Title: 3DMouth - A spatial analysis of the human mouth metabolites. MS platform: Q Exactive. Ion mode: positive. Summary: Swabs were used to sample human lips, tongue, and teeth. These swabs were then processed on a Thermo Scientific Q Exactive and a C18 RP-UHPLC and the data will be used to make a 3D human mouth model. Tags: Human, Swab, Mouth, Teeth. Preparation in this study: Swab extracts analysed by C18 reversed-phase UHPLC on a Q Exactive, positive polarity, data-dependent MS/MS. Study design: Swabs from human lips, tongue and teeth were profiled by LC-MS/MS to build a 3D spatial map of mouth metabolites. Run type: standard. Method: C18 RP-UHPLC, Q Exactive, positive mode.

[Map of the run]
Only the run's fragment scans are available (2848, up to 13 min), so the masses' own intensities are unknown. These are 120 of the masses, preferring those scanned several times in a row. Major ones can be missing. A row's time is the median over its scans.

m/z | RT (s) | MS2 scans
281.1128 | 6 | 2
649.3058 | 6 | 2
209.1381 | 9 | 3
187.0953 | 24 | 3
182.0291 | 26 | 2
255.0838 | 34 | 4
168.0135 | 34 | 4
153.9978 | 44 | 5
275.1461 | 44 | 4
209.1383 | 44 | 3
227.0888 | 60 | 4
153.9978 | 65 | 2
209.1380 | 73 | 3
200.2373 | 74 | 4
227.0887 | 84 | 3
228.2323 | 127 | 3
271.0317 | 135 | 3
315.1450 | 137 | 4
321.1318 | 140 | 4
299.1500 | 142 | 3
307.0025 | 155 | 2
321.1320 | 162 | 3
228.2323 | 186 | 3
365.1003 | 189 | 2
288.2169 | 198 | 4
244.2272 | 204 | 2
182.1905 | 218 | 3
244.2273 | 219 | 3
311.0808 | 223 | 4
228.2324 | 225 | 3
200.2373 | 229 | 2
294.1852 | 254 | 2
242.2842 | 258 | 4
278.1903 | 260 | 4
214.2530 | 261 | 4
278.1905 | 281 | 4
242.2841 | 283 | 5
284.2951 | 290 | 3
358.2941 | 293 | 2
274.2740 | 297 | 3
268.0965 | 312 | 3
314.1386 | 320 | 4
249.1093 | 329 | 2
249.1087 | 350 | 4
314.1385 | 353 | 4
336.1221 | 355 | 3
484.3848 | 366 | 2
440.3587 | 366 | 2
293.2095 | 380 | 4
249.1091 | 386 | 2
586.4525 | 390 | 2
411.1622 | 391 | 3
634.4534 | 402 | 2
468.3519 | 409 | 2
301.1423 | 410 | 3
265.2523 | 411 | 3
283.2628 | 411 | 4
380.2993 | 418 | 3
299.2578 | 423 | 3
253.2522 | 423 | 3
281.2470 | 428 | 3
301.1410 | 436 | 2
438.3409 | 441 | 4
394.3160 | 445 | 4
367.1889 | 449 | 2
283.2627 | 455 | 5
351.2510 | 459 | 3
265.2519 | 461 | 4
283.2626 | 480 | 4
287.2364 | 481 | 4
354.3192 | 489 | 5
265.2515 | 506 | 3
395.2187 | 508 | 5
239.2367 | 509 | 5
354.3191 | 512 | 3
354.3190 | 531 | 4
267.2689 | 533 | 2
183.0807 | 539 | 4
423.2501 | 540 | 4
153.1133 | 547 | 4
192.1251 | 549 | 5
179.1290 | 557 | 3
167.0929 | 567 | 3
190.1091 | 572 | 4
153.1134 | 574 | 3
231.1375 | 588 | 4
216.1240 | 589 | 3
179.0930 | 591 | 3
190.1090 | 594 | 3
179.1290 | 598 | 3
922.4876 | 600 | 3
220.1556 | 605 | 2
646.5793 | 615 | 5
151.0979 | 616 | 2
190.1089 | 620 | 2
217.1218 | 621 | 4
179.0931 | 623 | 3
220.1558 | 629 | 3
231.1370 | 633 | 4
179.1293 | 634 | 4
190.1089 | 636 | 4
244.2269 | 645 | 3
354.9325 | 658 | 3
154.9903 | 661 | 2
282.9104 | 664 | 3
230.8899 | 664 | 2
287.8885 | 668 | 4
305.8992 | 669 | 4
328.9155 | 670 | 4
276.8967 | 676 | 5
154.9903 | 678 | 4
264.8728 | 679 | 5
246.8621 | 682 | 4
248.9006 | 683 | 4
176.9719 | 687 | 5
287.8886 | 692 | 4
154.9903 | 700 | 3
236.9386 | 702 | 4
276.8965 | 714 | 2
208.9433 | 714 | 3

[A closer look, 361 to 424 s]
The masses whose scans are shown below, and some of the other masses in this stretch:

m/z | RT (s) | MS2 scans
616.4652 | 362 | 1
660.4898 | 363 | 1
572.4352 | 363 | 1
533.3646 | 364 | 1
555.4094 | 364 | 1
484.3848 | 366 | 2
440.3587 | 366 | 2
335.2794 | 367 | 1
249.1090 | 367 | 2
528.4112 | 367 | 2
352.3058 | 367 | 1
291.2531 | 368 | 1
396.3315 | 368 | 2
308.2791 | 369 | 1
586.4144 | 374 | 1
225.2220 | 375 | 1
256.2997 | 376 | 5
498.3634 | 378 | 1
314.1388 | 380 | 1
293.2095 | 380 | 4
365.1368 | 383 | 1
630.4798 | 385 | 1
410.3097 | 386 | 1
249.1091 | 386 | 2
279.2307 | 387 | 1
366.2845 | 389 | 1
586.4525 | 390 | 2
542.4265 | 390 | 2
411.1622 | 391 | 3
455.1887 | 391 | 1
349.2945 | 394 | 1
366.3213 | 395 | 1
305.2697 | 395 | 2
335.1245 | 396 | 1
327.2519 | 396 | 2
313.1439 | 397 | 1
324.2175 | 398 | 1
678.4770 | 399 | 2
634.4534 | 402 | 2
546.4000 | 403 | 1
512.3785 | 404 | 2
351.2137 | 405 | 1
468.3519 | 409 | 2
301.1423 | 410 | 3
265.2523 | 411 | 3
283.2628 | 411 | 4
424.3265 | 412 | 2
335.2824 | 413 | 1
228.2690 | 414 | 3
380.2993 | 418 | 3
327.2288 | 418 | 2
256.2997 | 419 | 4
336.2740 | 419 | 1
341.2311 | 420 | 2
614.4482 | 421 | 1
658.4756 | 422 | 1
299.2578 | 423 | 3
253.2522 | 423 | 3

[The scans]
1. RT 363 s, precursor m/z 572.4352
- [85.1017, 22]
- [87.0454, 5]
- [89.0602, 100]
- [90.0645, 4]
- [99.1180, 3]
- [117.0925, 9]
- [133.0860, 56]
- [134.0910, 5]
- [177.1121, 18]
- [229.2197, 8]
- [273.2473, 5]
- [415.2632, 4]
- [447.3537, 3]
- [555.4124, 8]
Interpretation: [M+NH4]+ of C28H58O10; a weak lead is CCCCCCCCCCOCCOCCOCCOCCOCCOCCOCCOCCOCCO or something close to it. Class: Organooxygen compounds.
Peak assignments: m/z 85.1017 C6H13+; m/z 87.0454 C4H7O2+; m/z 89.0602 C4H9O2+; m/z 117.0925 C6H13O2+; m/z 133.0860 C6H13O3+; m/z 177.1121 C8H17O4+; m/z 555.4124 C28H59O10+ (NH3 lost)

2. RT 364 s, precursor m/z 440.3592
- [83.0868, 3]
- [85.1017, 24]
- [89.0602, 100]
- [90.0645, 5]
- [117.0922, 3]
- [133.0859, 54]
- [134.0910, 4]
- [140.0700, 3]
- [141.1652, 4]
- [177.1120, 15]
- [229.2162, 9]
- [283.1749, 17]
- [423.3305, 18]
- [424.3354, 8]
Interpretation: C22H50NO7+; most likely C22H46O7 as [M+NH4]+. No structure assigned.
Chance of each structure for C22H46O7 [M+NH4]+: CCCCCCCCCCOCCOCCOCCOCCOCCOCCO, p=45%; CC(C)CCCCCCCOCCOCCOCCOCCOCCOCCO, p=6%; not listed, p=49%
Peak assignments: m/z 85.1017 C6H13+; m/z 89.0602 C4H9O2+; m/z 133.0859 C6H13O3+; m/z 177.1120 C8H17O4+; m/z 229.2162 C14H29O2+; m/z 283.1749 C12H27O7+; m/z 423.3305 C22H47O7+ (NH3 lost)

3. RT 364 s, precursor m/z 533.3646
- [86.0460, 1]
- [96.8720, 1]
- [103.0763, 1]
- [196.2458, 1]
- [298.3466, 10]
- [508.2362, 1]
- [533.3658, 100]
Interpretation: The ion is C26H54NaO9+. This ion alone may not settle the call.

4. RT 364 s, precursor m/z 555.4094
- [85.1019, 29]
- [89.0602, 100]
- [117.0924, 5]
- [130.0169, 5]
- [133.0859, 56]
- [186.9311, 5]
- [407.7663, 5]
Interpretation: Comes out with scan 1, and the two masses fit one molecule, C28H58O10, as [M+NH4]+ there and [M+H]+ here. That would make the ion C28H59O10+.
Chance of each structure for C28H58O10 [M+H]+: CCCCCCCCCCOCCOCCOCCOCCOCCOCCOCCOCCOCCO, p=47%; CC(C)CCCCCCCOCCOCCOCCOCCOCCOCCOCCOCCOCCO, p=5%; CCCCCCC(CCC)OCCOCCOCCOCCOCCOCCOCCOCCOCCO, p=3%; not listed, p=45%
Peak assignments: m/z 85.1019 C6H13+; m/z 89.0602 C4H9O2+; m/z 117.0924 C6H13O2+; m/z 133.0859 C6H13O3+

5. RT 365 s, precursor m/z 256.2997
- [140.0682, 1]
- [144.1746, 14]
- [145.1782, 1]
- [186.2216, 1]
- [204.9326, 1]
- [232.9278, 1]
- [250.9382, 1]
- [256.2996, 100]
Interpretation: The ion is C17H38N+. Class: Organonitrogen compounds.
Peak assignments: m/z 144.1746 C9H22N+; m/z 186.2216 C12H28N+ (C5H10 lost); m/z 256.2996 C17H38N+ (precursor)

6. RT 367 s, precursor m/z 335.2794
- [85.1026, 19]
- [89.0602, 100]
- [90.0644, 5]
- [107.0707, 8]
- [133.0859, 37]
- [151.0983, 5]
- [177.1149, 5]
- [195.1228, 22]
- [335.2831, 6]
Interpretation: [M+H]+ of C18H38O5; a weak lead is 2-[2-[2-(2-decoxyethoxy)ethoxy]ethoxy]ethanol, CCCCCCCCCCOCCOCCOCCOCCO or something close to it. Class: Organooxygen compounds.
Peak assignments: m/z 85.1026 C6H13+; m/z 107.0707 C4H11O3+; m/z 151.0983 C6H15O4+; m/z 195.1228 C8H19O5+; m/z 335.2831 C18H39O5+ (precursor)

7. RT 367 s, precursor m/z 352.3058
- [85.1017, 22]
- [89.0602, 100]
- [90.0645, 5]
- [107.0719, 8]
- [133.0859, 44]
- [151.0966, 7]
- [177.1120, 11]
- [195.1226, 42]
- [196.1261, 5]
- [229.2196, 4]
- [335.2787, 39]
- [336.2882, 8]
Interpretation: Comes out with scan 6, and the two masses fit one molecule, C18H38O5, as [M+H]+ there and [M+NH4]+ here. So this ion is probably C18H42NO5+.
Chance of each structure for C18H38O5 [M+NH4]+: 2-[2-[2-(2-decoxyethoxy)ethoxy]ethoxy]ethanol, CCCCCCCCCCOCCOCCOCCOCCO, p=37%; 2-[2-[2-[2-(8-methylnonoxy)ethoxy]ethoxy]ethoxy]ethanol, CC(C)CCCCCCCOCCOCCOCCOCCO, p=5%; not listed, p=58%
Peak assignments: m/z 85.1017 C6H13+; m/z 107.0719 C4H11O3+; m/z 151.0966 C6H15O4+; m/z 195.1226 C8H19O5+; m/z 335.2787 C18H39O5+ (NH3 lost)

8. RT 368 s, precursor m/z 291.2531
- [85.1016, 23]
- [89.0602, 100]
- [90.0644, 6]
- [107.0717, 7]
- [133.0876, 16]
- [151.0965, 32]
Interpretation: C16H35O4+; most likely C16H34O4 as [M+H]+. No structure assigned. Class: Organooxygen compounds.
Peak assignments: m/z 85.1016 C6H13+; m/z 107.0717 C4H11O3+; m/z 151.0965 C6H15O4+

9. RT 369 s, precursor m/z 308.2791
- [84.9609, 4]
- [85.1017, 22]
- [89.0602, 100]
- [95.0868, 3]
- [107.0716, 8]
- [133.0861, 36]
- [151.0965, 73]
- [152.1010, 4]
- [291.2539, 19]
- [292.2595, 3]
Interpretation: Appears at about the same time as scan 8, and together they fit one molecule, C16H34O4, as [M+H]+ there and [M+NH4]+ here. [M+NH4]+ of C16H34O4; a weak lead is 2-[2-(2-decoxyethoxy)ethoxy]ethanol, CCCCCCCCCCOCCOCCOCCO or something close to it.
Peak assignments: m/z 85.1017 C6H13+; m/z 107.0716 C4H11O3+; m/z 151.0965 C6H15O4+; m/z 291.2539 C16H35O4+ (NH3 lost)

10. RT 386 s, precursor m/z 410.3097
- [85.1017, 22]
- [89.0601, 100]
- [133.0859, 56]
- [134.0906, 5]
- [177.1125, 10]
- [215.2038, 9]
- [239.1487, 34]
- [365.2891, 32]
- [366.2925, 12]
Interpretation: C20H44NO7+; most likely C20H40O7 as [M+NH4]+. No structure assigned. Class: Carboxylic acids and derivatives.
Chance of each structure for C20H40O7 [M+NH4]+: CCCCCCCCCOCCOCCOCCOCCOCCOC=O (in silico), p=14%; not listed, p=86%
Peak assignments: m/z 85.1017 C6H13+; m/z 89.0601 C4H9O2+; m/z 133.0859 C6H13O3+; m/z 177.1125 C8H17O4+; m/z 239.1487 C10H23O6+; m/z 365.2891 C19H41O6+ (CH3NO lost)

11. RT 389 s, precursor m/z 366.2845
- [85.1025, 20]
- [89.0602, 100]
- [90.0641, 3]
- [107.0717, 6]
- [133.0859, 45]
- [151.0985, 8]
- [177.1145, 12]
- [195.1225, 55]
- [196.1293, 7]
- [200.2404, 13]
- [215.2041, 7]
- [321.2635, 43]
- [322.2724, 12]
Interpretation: C18H40NO6+; most likely C18H36O6 as [M+NH4]+. No structure assigned. Class: Carboxylic acids and derivatives.
Peak assignments: m/z 85.1025 C6H13+; m/z 89.0602 C4H9O2+; m/z 107.0717 C4H11O3+; m/z 133.0859 C6H13O3+; m/z 151.0985 C6H15O4+; m/z 195.1225 C8H19O5+; m/z 321.2635 C17H37O5+ (CH3NO lost)

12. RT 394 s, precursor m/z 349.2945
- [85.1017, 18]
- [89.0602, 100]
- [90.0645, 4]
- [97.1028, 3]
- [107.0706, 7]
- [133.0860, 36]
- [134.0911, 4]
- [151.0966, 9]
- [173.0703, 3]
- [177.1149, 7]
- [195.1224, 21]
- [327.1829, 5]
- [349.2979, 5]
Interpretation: C19H41O5+; most likely C19H40O5 as [M+H]+. No structure assigned.
Chance of each structure for C19H40O5 [M+H]+: 2-[2-[2-(2-undecoxyethoxy)ethoxy]ethoxy]ethanol, CCCCCCCCCCCOCCOCCOCCOCCO, p=43%; 2-[2-[2-[2-(3-methyldecoxy)ethoxy]ethoxy]ethoxy]ethanol, CCCCCCCC(C)CCOCCOCCOCCOCCO, p=6%; 2-[2-[2-[2-(2-methyldecoxy)ethoxy]ethoxy]ethoxy]ethanol, CCCCCCCCC(C)COCCOCCOCCOCCO, p=5%; 2-[2-[2-[2-(9-methyldecoxy)ethoxy]ethoxy]ethoxy]ethanol, CC(C)CCCCCCCCOCCOCCOCCOCCO, p=4%; 2-[2-[2-[2-(4-methyldecoxy)ethoxy]ethoxy]ethoxy]ethanol, CCCCCCC(C)CCCOCCOCCOCCOCCO, p=3%; not listed, p=39%
Peak assignments: m/z 85.1017 C6H13+; m/z 107.0706 C4H11O3+; m/z 151.0966 C6H15O4+; m/z 195.1224 C8H19O5+; m/z 349.2979 C19H41O5+ (precursor)

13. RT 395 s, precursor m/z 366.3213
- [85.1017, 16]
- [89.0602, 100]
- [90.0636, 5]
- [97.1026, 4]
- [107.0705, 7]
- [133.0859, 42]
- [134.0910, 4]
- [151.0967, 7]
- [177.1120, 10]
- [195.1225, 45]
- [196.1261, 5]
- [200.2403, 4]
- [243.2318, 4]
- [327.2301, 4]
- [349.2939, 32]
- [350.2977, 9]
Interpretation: Elutes with scan 12, and together they fit one molecule, C19H40O5, as [M+H]+ there and [M+NH4]+ here. So this ion is probably C19H44NO5+.
Chance of each structure for C19H40O5 [M+NH4]+: 2-[2-[2-(2-undecoxyethoxy)ethoxy]ethoxy]ethanol, CCCCCCCCCCCOCCOCCOCCOCCO, p=49%; not listed, p=51%
Peak assignments: m/z 85.1017 C6H13+; m/z 107.0705 C4H11O3+; m/z 151.0967 C6H15O4+; m/z 195.1225 C8H19O5+; m/z 349.2939 C19H41O5+ (NH3 lost)

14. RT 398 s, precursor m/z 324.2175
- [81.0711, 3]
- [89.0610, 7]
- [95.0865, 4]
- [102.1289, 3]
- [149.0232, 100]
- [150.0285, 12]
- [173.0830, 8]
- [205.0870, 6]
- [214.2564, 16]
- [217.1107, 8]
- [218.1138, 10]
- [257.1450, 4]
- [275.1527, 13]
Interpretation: The ion is C18H30NO4+.
Peak assignments: m/z 149.0232 C8H5O3+; m/z 173.0830 C8H13O4+

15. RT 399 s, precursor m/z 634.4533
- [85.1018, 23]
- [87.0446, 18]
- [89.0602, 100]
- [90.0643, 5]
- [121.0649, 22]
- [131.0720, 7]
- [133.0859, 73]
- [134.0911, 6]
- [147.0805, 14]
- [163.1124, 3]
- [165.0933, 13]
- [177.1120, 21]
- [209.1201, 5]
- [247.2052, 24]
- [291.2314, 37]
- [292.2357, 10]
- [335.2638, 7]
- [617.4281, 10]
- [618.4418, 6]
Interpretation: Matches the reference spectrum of Nonoxynol-9. Formula C33H60O10, ion [M+NH4]+, structure CCCCCCCCCc1ccc(OCCOCCOCCOCCOCCOCCOCCOCCOCCO)cc1.
Peak assignments: m/z 85.1018 C6H13+; m/z 87.0446 C4H7O2+; m/z 89.0602 C4H9O2+; m/z 121.0649 C8H9O+; m/z 131.0720 C6H11O3+; m/z 133.0859 C6H13O3+; m/z 147.0805 C10H11O+; m/z 163.1124 C11H15O+; m/z 177.1120 C8H17O4+; m/z 247.2052 C17H27O+; m/z 291.2314 C19H31O2+; m/z 617.4281 C33H61O10+ (NH3 lost)

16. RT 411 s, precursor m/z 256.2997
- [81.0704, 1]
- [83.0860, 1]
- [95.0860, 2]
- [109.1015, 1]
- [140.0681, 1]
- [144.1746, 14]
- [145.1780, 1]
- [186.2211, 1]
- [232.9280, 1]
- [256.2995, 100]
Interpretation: The ion is C17H38N+.
Peak assignments: m/z 144.1746 C9H22N+; m/z 186.2211 C12H28N+ (C5H10 lost); m/z 256.2995 C17H38N+ (precursor)

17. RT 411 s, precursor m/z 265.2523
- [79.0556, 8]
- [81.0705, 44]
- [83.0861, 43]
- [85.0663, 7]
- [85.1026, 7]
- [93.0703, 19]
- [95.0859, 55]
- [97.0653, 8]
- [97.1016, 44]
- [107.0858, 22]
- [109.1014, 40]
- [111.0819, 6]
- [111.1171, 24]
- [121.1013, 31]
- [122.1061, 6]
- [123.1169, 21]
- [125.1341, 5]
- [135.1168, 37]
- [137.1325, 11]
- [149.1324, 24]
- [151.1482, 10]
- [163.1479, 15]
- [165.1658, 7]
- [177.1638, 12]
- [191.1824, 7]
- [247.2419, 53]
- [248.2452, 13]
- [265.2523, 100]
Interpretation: The ion is C18H33O+.
Peak assignments: m/z 79.0556 C6H7+; m/z 81.0705 C6H9+; m/z 83.0861 C6H11+; m/z 85.0663 C5H9O+; m/z 85.1026 C6H13+; m/z 93.0703 C7H9+; m/z 95.0859 C7H11+; m/z 97.0653 C6H9O+; m/z 97.1016 C7H13+; m/z 107.0858 C8H11+; m/z 109.1014 C8H13+; m/z 111.0819 C7H11O+; m/z 111.1171 C8H15+; m/z 121.1013 C9H13+; m/z 123.1169 C9H15+; m/z 125.1341 C9H17+; m/z 135.1168 C10H15+; m/z 137.1325 C10H17+; m/z 149.1324 C11H17+; m/z 151.1482 C11H19+; m/z 163.1479 C12H19+; m/z 165.1658 C12H21+; m/z 177.1638 C13H21+ (C5H12O lost); m/z 247.2419 C18H31+ (H2O lost); m/z 265.2523 C18H33O+ (precursor)

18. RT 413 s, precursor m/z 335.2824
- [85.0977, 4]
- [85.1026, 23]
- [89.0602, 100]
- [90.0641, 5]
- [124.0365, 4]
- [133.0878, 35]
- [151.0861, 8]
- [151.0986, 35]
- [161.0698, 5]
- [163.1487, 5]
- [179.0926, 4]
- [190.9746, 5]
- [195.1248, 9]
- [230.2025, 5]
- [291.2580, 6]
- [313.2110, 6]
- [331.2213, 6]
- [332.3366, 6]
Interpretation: C18H39O5+; most likely C18H38O5 as [M+H]+. No structure assigned.
Chance of each structure for C18H38O5 [M+H]+: 2-[2-[2-(2-decoxyethoxy)ethoxy]ethoxy]ethanol, CCCCCCCCCCOCCOCCOCCOCCO, p=25%; 2-[2-[2-[2-(8-methylnonoxy)ethoxy]ethoxy]ethoxy]ethanol, CC(C)CCCCCCCOCCOCCOCCOCCO, p=4%; 2-[2-[2-[2-(3-methylnonoxy)ethoxy]ethoxy]ethoxy]ethanol, CCCCCCC(C)CCOCCOCCOCCOCCO, p=3%; not listed, p=68%
Peak assignments: m/z 85.1026 C6H13+; m/z 163.1487 C12H19+; m/z 179.0926 C7H15O5+; m/z 195.1248 C8H19O5+

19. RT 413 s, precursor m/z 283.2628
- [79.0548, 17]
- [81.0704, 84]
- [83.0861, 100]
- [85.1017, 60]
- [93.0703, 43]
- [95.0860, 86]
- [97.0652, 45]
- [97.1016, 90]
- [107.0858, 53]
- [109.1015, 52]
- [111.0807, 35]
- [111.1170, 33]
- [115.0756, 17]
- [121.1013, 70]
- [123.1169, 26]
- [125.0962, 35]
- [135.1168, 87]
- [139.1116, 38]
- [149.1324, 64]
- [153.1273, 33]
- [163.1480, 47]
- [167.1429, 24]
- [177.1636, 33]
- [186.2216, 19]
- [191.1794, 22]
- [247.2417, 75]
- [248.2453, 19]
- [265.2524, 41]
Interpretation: The ion is C18H35O2+.
Peak assignments: m/z 79.0548 C6H7+; m/z 81.0704 C6H9+; m/z 83.0861 C6H11+; m/z 85.1017 C6H13+; m/z 93.0703 C7H9+; m/z 95.0860 C7H11+; m/z 97.0652 C6H9O+; m/z 97.1016 C7H13+; m/z 107.0858 C8H11+; m/z 109.1015 C8H13+; m/z 111.0807 C7H11O+; m/z 111.1170 C8H15+; m/z 115.0756 C6H11O2+; m/z 121.1013 C9H13+; m/z 123.1169 C9H15+; m/z 125.0962 C8H13O+; m/z 135.1168 C10H15+; m/z 139.1116 C9H15O+; m/z 149.1324 C11H17+; m/z 153.1273 C10H17O+; m/z 167.1429 C11H19O+; m/z 247.2417 C18H31+ (2 H2O lost); m/z 265.2524 C18H33O+ (H2O lost)

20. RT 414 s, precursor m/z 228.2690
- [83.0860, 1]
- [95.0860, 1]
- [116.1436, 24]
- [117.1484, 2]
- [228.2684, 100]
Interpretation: The ion is C15H34N+.
Peak assignments: m/z 83.0860 C6H11+; m/z 116.1436 C7H18N+; m/z 228.2684 C15H34N+ (precursor)

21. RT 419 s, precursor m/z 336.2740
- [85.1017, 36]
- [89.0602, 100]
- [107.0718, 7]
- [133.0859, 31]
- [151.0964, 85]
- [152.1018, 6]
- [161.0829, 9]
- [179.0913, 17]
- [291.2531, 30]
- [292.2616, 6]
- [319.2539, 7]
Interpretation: C17H38NO5+; most likely C17H34O5 as [M+NH4]+. No structure assigned.
Chance of each structure for C17H34O5 [M+NH4]+: CCCCCCCCCCOCCOCCOCCOC=O (in silico), p=17%; not listed, p=83%
Peak assignments: m/z 85.1017 C6H13+; m/z 107.0718 C4H11O3+; m/z 151.0964 C6H15O4+; m/z 179.0913 C7H15O5+; m/z 291.2531 C16H35O4+ (CH3NO lost)

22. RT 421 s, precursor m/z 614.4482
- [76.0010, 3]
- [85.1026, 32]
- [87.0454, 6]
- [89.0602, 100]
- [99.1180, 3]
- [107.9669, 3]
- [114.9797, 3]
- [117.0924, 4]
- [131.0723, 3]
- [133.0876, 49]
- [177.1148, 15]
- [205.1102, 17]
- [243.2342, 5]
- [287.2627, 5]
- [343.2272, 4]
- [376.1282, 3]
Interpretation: C30H64NO11+; most likely C30H60O11 as [M+NH4]+. No structure assigned. Class: Carboxylic acids and derivatives.
Chance of each structure for C30H60O11 [M+NH4]+: CCCCCCCCCCCOCCOCCOCCOCCOCCOCCOCCOCCOCCC(=O)O (in silico), p=11%; CCCCCCCCCCCC(=O)OCCOCCOCCOCCOCCOCCOCCOCCOCCO, p=6%; CCCCCCCCCCCOCCOCCOCCOCCOCCOCCOCCOCCOCC(=O)OC (in silico), p=6%; not listed, p=77%
Peak assignments: m/z 85.1026 C6H13+; m/z 87.0454 C4H7O2+; m/z 89.0602 C4H9O2+; m/z 133.0876 C6H13O3+; m/z 243.2342 C15H31O2+

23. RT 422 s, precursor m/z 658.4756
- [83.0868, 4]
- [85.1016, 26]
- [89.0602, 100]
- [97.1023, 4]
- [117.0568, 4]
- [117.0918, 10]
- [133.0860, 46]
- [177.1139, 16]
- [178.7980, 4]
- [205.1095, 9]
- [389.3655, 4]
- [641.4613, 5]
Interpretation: C32H68NO12+; most likely C32H64O12 as [M+NH4]+. No structure assigned.
Chance of each structure for C32H64O12 [M+NH4]+: CCCCCCCCCCCC(=O)OCCOCCOCCOCCOCCOCCOCCOCCOCCOCCO, p=6%; CCCCCCCCCCOCCOCCOCCOCCOCCOCCOCCOCCOCCOCCOC(C)=O, p=5%; CCCCCCCCCCCCOCCOCCOCCOCCOCCOCCOCCOCCOCCOCC(=O)O, p=4%; CCCCCCCCCCCOCCOCCOCCOCCOCCOCCOCCOCCOCCOCCC(=O)O (in silico), p=3%; not listed, p=82%
Peak assignments: m/z 85.1016 C6H13+; m/z 89.0602 C4H9O2+; m/z 117.0918 C6H13O2+; m/z 133.0860 C6H13O3+; m/z 177.1139 C8H17O4+; m/z 205.1095 C9H17O5+

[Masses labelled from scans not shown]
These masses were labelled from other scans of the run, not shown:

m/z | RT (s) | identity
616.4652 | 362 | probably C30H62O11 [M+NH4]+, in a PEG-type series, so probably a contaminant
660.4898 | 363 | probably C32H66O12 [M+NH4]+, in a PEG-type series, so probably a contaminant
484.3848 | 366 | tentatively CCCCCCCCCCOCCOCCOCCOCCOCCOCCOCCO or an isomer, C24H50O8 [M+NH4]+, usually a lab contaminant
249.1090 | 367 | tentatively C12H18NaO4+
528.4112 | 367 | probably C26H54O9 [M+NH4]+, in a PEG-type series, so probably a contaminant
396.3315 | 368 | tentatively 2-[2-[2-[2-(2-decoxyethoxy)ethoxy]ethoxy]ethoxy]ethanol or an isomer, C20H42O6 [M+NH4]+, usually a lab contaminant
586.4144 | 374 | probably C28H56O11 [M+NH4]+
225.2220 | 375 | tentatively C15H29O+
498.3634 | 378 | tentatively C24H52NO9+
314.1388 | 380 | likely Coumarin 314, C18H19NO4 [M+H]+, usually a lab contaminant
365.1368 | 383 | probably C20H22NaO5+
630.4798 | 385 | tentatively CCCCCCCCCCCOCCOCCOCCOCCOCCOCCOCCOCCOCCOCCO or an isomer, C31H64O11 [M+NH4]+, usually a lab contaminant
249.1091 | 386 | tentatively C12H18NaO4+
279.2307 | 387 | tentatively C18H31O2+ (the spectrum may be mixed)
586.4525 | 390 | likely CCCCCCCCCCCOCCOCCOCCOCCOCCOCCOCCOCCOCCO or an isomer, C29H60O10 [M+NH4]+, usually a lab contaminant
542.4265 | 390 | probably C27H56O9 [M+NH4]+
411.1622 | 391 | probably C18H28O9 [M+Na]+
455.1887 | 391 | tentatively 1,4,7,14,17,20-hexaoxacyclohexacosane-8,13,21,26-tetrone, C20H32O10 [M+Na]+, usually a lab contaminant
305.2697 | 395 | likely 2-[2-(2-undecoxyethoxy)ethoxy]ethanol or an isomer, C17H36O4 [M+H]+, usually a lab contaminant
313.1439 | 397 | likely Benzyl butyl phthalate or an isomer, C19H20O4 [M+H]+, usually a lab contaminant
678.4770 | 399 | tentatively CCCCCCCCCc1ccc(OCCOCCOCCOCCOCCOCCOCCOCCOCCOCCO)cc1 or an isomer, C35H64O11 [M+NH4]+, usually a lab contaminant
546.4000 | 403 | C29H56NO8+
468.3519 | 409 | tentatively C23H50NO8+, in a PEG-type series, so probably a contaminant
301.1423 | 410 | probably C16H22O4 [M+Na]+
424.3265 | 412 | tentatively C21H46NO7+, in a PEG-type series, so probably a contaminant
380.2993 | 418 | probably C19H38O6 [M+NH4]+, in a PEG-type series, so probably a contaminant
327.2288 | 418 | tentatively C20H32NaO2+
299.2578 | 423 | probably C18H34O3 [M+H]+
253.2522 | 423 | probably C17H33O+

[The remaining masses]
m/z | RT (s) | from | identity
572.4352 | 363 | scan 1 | tentatively CCCCCCCCCCOCCOCCOCCOCCOCCOCCOCCOCCOCCO or an isomer, C28H58O10 [M+NH4]+, usually a lab contaminant
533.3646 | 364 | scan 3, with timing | probably [M+Na]+ of the molecule that gives 528.4112 (C26H54O9), in a PEG-type series, so probably a contaminant
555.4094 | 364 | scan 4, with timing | probably [M+H]+ of the molecule that gives 572.4352 (tentatively CCCCCCCCCCOCCOCCOCCOCCOCCOCCOCCOCCOCCO or an isomer), usually a lab contaminant
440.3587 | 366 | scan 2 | probably C22H46O7 [M+NH4]+, in a PEG-type series, so probably a contaminant
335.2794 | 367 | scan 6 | tentatively 2-[2-[2-(2-decoxyethoxy)ethoxy]ethoxy]ethanol or an isomer, C18H38O5 [M+H]+, usually a lab contaminant
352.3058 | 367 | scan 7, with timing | probably [M+NH4]+ of the molecule that gives 335.2794 (C18H38O5), usually a lab contaminant
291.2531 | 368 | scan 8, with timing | probably [M+H]+ of the molecule that gives 308.2791 (tentatively 2-[2-(2-decoxyethoxy)ethoxy]ethanol or an isomer), usually a lab contaminant
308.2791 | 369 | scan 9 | tentatively 2-[2-(2-decoxyethoxy)ethoxy]ethanol or an isomer, C16H34O4 [M+NH4]+, usually a lab contaminant
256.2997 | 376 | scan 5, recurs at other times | C17H38N+ (perhaps background, or a peak's tail)
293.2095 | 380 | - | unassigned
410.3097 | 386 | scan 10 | probably C20H40O7 [M+NH4]+
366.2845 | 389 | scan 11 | probably C18H36O6 [M+NH4]+
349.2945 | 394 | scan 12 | probably C19H40O5 [M+H]+
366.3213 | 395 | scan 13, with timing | probably [M+NH4]+ of the molecule that gives 349.2945 (C19H40O5)
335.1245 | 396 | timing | probably [M+Na]+ of the molecule that gives 313.1439 (likely Benzyl butyl phthalate or an isomer), usually a lab contaminant
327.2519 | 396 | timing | probably [M+Na]+ of the molecule that gives 305.2697 (likely 2-[2-(2-undecoxyethoxy)ethoxy]ethanol or an isomer), usually a lab contaminant
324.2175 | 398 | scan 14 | C18H30NO4+
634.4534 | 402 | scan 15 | putatively Nonoxynol-9, C33H60O10 [M+NH4]+, usually a lab contaminant
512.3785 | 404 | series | probably a PEG-type polymer or detergent, one of a series 44.026 Da apart in neutral mass
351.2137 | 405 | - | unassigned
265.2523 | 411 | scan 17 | C18H33O+
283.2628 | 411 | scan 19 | C18H35O2+
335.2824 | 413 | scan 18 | probably C18H38O5 [M+H]+
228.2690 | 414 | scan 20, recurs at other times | C15H34N+ (perhaps background, or a peak's tail)
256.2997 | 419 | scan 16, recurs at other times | C17H38N+ (perhaps background, or a peak's tail)
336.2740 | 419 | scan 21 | probably C17H34O5 [M+NH4]+, in a PEG-type series, so probably a contaminant
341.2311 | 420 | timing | probably [M+Na]+ of the molecule that gives 336.2740 (C17H34O5), in a PEG-type series, so probably a contaminant
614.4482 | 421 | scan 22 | probably C30H60O11 [M+NH4]+, in a PEG-type series, so probably a contaminant
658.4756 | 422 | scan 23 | probably C32H64O12 [M+NH4]+, in a PEG-type series, so probably a contaminant

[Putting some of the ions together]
- At 363 s, 2 masses probably come from one molecule, tentatively CCCCCCCCCCOCCOCCOCCOCCOCCOCCOCCOCCOCCO or an isomer (C28H58O10), usually a lab contaminant: 572.4352 [M+NH4]+ and 555.4094 [M+H]+.
- At 367 s, 2 masses probably come from one molecule, tentatively 2-[2-[2-(2-decoxyethoxy)ethoxy]ethoxy]ethanol or an isomer (C18H38O5), usually a lab contaminant: 335.2794 [M+H]+ and 352.3058 [M+NH4]+.
- At 367 s, 2 masses probably come from one molecule, C26H54O9, in a PEG-type series, so probably a contaminant: 528.4112 [M+NH4]+ and 533.3646 [M+Na]+.
- At 369 s, 2 masses probably come from one molecule, tentatively 2-[2-(2-decoxyethoxy)ethoxy]ethanol or an isomer (C16H34O4), usually a lab contaminant: 308.2791 [M+NH4]+ and 291.2531 [M+H]+.
- At 394 s, 2 masses probably come from one molecule, C19H40O5: 349.2945 [M+H]+ and 366.3213 [M+NH4]+.
- At 395 s, 2 masses probably come from one molecule, likely 2-[2-(2-undecoxyethoxy)ethoxy]ethanol or an isomer (C17H36O4), usually a lab contaminant: 305.2697 [M+H]+ and 327.2519 [M+Na]+.
- At 397 s, 2 masses probably come from one molecule, likely Benzyl butyl phthalate or an isomer (C19H20O4), usually a lab contaminant: 313.1439 [M+H]+ and 335.1245 [M+Na]+.
- At 419 s, 2 masses probably come from one molecule, C17H34O5, in a PEG-type series, so probably a contaminant: 336.2740 [M+NH4]+ and 341.2311 [M+Na]+.